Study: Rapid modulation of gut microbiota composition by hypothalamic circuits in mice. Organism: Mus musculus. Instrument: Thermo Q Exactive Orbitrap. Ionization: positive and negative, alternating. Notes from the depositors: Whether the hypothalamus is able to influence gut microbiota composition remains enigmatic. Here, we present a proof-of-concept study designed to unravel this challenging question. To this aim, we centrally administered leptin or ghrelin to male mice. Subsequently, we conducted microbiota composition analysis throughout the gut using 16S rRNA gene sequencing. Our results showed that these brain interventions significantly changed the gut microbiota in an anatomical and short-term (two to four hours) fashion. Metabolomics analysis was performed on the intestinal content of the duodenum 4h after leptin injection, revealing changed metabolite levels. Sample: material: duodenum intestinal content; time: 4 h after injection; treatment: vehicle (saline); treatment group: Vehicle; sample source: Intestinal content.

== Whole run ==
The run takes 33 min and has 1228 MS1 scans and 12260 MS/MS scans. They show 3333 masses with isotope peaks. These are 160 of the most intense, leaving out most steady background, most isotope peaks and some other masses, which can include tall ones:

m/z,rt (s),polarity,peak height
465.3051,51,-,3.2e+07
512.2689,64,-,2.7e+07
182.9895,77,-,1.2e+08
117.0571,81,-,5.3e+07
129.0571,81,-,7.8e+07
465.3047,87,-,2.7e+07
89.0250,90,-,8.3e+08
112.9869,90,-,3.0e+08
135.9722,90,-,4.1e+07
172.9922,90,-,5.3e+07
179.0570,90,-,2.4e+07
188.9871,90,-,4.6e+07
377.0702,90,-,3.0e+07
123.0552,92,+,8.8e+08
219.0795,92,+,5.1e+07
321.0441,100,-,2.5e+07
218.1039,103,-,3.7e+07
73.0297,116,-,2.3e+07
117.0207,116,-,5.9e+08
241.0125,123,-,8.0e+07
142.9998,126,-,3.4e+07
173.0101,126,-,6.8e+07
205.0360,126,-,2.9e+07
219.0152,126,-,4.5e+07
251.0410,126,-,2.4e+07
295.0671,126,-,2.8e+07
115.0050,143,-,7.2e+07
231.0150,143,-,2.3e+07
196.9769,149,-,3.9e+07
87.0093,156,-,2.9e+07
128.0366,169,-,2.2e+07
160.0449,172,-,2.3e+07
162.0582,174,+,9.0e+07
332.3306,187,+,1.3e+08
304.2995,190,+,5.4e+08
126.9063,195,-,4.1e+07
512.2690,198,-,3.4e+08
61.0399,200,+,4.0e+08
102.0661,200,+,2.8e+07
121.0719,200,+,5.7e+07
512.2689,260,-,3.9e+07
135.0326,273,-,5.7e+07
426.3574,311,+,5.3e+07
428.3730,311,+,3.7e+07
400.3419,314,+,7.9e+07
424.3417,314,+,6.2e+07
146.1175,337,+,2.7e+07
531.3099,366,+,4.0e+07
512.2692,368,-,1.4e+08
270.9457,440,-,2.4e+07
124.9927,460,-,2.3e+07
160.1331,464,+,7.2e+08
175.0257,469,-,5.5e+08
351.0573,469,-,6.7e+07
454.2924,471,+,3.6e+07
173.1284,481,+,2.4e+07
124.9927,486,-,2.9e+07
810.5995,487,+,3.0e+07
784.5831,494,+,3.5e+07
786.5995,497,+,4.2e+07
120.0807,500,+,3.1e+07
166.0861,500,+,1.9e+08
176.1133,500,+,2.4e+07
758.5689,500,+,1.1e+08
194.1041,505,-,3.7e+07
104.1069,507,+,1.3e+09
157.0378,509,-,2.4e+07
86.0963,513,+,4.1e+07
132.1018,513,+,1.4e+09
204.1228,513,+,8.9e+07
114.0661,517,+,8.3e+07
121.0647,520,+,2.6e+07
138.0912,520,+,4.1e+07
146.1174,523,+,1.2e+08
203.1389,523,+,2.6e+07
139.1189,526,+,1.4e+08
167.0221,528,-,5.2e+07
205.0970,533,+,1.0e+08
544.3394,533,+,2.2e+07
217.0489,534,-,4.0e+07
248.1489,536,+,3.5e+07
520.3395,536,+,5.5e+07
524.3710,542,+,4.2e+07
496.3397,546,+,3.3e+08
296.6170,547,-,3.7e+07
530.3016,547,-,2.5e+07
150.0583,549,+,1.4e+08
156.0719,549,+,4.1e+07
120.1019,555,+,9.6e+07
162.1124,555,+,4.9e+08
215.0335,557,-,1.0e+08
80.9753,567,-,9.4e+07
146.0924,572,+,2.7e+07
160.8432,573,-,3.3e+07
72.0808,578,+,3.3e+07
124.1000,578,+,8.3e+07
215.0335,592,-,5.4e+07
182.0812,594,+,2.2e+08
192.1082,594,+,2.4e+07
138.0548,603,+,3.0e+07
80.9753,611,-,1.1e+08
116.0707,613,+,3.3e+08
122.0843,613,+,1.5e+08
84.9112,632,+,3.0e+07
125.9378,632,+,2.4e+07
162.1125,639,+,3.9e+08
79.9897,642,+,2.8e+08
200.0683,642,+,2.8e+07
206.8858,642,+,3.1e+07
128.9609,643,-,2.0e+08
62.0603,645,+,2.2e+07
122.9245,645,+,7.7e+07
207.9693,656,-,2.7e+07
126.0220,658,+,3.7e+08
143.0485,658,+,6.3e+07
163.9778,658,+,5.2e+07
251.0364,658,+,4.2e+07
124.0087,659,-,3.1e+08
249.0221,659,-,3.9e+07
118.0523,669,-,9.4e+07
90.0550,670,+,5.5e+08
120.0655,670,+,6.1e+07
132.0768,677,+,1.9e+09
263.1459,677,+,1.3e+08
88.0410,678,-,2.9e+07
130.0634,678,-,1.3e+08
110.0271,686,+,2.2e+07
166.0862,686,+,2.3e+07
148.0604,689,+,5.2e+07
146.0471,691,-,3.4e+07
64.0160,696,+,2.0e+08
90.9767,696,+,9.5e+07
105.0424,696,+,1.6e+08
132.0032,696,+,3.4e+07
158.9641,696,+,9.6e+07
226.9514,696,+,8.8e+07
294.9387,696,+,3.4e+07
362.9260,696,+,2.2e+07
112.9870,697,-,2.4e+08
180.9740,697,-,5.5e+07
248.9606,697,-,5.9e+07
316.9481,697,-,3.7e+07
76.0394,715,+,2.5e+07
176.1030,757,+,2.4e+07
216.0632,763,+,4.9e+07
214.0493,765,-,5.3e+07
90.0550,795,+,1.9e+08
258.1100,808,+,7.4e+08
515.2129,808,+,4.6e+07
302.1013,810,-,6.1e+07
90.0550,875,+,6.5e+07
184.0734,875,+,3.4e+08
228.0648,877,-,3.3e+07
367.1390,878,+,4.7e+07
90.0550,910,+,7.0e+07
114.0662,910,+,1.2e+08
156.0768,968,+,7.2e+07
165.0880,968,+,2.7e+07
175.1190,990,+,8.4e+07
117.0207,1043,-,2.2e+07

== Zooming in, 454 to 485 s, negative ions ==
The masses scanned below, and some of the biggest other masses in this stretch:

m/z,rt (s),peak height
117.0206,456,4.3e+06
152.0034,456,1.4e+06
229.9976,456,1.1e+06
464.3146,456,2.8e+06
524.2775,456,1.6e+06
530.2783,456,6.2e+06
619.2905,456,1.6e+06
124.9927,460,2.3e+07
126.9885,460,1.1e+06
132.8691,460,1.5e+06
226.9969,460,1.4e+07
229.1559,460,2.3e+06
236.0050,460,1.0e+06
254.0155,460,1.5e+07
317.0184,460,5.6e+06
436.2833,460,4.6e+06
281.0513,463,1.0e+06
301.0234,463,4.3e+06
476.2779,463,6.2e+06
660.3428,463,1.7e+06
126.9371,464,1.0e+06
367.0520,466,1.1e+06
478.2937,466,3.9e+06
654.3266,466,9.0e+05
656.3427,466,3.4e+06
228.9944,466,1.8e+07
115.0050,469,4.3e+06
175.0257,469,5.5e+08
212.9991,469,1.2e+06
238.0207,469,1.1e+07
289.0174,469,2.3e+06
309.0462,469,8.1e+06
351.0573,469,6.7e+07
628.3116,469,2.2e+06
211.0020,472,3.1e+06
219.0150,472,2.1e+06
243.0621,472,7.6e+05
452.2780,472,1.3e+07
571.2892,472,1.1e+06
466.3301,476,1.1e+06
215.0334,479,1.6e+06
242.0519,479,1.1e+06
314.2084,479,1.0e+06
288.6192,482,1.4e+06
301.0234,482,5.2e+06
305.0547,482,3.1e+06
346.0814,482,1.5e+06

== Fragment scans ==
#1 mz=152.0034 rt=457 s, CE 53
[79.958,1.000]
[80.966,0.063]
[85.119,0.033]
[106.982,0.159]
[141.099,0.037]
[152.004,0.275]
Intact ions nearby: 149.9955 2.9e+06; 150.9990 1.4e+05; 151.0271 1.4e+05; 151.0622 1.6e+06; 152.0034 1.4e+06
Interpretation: Reads as inorganic or metal-containing ion.

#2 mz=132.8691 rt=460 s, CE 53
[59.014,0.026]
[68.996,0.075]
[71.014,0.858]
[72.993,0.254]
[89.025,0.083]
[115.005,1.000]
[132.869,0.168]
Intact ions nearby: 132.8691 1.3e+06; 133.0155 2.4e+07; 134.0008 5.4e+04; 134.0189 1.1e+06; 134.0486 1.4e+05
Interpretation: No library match. No formula scored well. The spectrum may be mixed.

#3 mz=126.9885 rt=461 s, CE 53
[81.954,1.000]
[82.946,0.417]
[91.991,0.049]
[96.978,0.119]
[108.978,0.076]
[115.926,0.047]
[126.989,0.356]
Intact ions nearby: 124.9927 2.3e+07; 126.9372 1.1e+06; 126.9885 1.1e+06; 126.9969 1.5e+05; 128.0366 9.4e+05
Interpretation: Reads as inorganic or metal-containing ion. The spectrum may be mixed.

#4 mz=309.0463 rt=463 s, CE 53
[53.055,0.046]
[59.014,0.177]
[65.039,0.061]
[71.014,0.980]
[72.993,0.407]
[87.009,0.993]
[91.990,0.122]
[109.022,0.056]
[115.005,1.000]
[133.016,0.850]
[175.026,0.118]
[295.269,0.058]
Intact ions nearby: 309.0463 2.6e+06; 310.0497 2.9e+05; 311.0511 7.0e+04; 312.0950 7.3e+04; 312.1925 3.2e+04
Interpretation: C10H13O11-; most likely C10H14O11 as [M-H]-. No structure assigned. This scan alone may not settle the call.
Peak formulas, by exact mass:
- 175.026: C6H7O6-
- 87.009: C3H3O3-
- 72.993: C2HO3-
- 71.014: C3H3O2-
- 65.039: C5H5-
- 59.014: C2H3O2-

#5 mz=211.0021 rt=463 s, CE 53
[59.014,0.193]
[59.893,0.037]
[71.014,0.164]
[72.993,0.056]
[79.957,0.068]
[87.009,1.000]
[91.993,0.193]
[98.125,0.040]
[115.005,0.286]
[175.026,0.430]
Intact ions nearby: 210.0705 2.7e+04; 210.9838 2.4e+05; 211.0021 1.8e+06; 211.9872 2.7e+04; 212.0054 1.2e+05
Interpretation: Best ion formula, uncertain: C6H8ClO6-.
Structure candidates for C6H8O6 [M+Cl]-, most likely first:
- Ascorbic acid, O=C1OC(C(O)CO)C(O)=C1O (38%)
- none of these (62%)
Peak formulas, by exact mass:
- 175.026: C6H7O6- (loss of HCl)
- 87.009: C3H3O3-
- 72.993: C2HO3-
- 71.014: C3H3O2-
- 59.014: C2H3O2-

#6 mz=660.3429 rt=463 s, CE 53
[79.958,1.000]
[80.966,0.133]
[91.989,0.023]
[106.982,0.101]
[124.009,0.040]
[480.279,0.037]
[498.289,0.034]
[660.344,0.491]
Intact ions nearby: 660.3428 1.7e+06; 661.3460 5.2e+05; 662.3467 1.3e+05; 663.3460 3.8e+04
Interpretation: C32H54NO11S-; most likely C32H55NO11S as [M-H]-. No structure assigned.
Structure candidates for C32H55NO11S [M-H]-, most likely first:
- CC(CCC(=O)NCCS(=O)(=O)O)C1CCC2C3C(O)CC4CC(OC5OC(CO)C(O)C(O)C5O)CCC4(C)C3CCC12C (in silico) (13%)
- CC(CCC(=O)NCCS(=O)(=O)O)C1CCC2C3CCC4CC(OC5OC(CO)C(O)C(O)C5O)CCC4(C)C3CC(O)C12C (in silico) (5%)
- none of these (82%)
Peak formulas, by exact mass:
- 660.344: C32H54NO11S- precursor
- 80.966: HO3S-

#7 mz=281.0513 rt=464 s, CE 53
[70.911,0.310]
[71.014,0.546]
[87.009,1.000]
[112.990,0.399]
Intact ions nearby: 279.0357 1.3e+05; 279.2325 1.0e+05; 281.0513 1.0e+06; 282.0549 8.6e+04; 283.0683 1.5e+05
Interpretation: Best ion formula, uncertain: C9H13O10-.
Peak formulas, by exact mass:
- 87.009: C3H3O3-
- 71.014: C3H3O2-

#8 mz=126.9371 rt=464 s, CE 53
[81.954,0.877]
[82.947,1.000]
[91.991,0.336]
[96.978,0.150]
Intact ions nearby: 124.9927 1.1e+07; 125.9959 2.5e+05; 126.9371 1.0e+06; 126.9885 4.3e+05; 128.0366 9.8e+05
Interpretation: Reads as inorganic or metal-containing ion.

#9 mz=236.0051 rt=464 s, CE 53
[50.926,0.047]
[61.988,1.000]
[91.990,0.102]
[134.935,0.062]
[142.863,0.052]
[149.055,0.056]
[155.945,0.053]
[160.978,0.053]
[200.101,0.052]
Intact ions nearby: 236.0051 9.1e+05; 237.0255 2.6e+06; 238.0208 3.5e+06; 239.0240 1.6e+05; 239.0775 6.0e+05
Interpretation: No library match. Candidate ion formulas, none certain: C6H6NO9- 0.64; C7H10NO4S2- 0.16.

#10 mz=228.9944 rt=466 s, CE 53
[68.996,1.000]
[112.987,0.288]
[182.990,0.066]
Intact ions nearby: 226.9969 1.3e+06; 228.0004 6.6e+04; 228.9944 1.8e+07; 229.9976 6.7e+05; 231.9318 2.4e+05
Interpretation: Best ion formula, uncertain: C4H3F6O4-.
Peak formulas, by exact mass:
- 182.990: C3HF6O2- (loss of CH2O2)
- 68.996: CF3-

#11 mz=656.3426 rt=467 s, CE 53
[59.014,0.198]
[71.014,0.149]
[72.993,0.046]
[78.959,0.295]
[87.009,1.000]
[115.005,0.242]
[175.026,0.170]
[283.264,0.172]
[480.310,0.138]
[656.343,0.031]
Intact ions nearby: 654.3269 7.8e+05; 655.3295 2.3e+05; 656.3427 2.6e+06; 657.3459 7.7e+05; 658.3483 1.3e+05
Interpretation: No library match. No formula scored well. Low-mass fragments fit 71.014 C3H3O2-, 59.014 C2H3O2-.

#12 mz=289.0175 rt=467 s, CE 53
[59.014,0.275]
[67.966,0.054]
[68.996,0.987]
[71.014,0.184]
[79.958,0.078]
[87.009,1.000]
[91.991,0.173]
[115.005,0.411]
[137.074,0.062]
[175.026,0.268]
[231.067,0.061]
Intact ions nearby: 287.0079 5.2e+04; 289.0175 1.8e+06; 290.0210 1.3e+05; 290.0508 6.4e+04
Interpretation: Appears at about the same time as scan 5, and together they fit one molecule, C6H8O6, as [M+Cl]- there and [M+CF3COO]- here. [M+CF3COO]- of C6H8O6; probably Ascorbic acid, O=C1OC(C(O)CO)C(O)=C1O or a near isomer. Another ion of the same compound would help confirm this.
Peak formulas, by exact mass:
- 87.009: C3H3O3-
- 71.014: C3H3O2-
- 68.996: CF3-
- 59.014: C2H3O2-

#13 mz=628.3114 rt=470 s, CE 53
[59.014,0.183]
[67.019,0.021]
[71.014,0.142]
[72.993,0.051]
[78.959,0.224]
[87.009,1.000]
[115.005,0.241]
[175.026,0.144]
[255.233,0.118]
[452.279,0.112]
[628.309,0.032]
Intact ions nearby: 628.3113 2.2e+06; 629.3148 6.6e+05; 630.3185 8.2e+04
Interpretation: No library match. No formula scored well. Mass differences fit C6H8O6 to 452.279. Low-mass fragments fit 72.993 C2HO3-, 71.014 C3H3O2-, 59.014 C2H3O2-.

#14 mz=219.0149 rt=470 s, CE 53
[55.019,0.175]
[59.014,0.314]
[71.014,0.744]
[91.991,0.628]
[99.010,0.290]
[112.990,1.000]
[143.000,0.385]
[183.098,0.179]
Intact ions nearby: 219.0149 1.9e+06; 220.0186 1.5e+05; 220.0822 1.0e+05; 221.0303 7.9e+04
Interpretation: Ion formula C7H7O8-; adduct and structure open.
Peak formulas, by exact mass:
- 71.014: C3H3O2-
- 59.014: C2H3O2-
- 55.019: C3H3O-

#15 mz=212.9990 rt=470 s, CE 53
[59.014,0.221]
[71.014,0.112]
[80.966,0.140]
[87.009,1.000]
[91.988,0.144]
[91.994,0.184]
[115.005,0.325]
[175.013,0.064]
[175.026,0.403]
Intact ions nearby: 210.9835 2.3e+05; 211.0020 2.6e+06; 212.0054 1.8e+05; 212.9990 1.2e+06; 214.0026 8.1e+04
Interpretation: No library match. No formula scored well. Low-mass fragments fit 71.014 C3H3O2-, 59.014 C2H3O2-.

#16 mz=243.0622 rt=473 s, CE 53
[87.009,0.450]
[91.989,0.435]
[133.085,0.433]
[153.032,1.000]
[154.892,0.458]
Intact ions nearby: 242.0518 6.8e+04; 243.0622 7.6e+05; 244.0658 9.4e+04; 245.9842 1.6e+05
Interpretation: Best ion formula, uncertain: C9H11N2O6-.

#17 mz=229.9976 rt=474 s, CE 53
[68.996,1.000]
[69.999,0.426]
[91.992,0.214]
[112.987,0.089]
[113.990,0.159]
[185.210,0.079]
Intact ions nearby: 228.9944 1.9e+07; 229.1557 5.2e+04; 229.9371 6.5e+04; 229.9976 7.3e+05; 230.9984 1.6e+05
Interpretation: Best ion formula, uncertain: C4H3F6O4-. What was isolated is the M+1 isotope of that ion.

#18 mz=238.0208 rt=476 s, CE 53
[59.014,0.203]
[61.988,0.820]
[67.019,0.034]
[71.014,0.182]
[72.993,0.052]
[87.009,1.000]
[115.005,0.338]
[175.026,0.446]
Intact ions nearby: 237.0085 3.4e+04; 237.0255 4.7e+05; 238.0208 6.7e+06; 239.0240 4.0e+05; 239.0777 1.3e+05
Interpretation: Elutes with scan 12, and together they fit one molecule, C6H8O6, as [M+CF3COO]- there and [M+NO3]- here. The ion is then C6H8NO9-.
Peak formulas, by exact mass:
- 87.009: C3H3O3-
- 72.993: C2HO3-
- 71.014: C3H3O2-
- 59.014: C2H3O2-

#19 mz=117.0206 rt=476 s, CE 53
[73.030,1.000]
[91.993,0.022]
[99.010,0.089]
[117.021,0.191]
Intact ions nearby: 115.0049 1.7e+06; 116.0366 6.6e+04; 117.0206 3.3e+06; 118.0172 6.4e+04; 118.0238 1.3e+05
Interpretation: Best ion formula, uncertain: C5HN4-. Another ion of the same compound would help confirm this.

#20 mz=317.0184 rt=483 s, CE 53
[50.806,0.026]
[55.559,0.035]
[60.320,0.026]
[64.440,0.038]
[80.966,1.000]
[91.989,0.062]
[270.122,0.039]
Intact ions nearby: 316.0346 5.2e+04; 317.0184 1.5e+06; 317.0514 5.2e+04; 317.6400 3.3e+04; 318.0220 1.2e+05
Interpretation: Best ion formula, uncertain: C8H13O11S-.
Peak formulas, by exact mass:
- 80.966: HO3S-

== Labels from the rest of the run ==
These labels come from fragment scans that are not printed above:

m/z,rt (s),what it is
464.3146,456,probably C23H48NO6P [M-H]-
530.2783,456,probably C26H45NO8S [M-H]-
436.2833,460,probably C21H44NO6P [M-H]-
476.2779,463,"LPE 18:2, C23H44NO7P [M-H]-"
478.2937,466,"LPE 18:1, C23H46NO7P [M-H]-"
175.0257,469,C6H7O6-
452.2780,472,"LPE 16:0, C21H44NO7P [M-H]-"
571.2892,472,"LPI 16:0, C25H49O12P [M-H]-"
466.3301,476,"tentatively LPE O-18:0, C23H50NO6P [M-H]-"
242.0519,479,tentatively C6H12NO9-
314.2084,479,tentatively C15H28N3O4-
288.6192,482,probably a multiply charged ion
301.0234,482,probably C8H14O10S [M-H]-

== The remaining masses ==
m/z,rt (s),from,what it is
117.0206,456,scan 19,tentatively C5HN4-
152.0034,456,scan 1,probably an inorganic or metal-containing ion
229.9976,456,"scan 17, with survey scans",probably an isotope peak of 226.9969
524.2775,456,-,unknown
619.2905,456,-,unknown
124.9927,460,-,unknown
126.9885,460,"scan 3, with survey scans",probably an isotope peak of 124.9927
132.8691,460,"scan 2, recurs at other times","unknown (perhaps background, or a peak's tail)"
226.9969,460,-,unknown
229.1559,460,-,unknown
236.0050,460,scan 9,unknown
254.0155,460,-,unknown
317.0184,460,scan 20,tentatively C8H13O11S-
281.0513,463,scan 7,tentatively C9H13O10-
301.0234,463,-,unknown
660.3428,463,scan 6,probably C32H55NO11S [M-H]-
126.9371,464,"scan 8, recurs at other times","probably an inorganic or metal-containing ion (perhaps background, or a peak's tail)"
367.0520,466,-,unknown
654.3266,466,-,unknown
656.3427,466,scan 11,unknown
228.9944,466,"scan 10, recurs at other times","tentatively C4H3F6O4- (perhaps background, or a peak's tail)"
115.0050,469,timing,probably an in-source fragment of the molecule that gives 289.0174 (likely Ascorbic acid or an isomer)
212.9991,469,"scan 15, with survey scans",probably an isotope peak of 211.0020
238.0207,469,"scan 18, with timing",probably [M+NO3]- of the molecule that gives 289.0174 (likely Ascorbic acid or an isomer)
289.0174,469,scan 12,"likely Ascorbic acid or an isomer, C6H8O6 [M+CF3COO]-"
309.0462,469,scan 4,probably C10H14O11 [M-H]-
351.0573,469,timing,probably [2M-H]- of the molecule that gives 289.0174 (likely Ascorbic acid or an isomer)
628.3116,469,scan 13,unknown
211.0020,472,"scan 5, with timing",probably [M+Cl]- of the molecule that gives 289.0174 (likely Ascorbic acid or an isomer)
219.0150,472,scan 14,C7H7O8-
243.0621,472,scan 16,tentatively C9H11N2O6-
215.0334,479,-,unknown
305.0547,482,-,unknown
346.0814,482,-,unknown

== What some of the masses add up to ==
- At 469 s, 5 masses probably come from one molecule, likely Ascorbic acid or an isomer (C6H8O6): 289.0174 [M+CF3COO]-, 211.0020 [M+Cl]-, 238.0207 [M+NO3]-, 351.0573 [2M-H]- and 115.0050 fragment.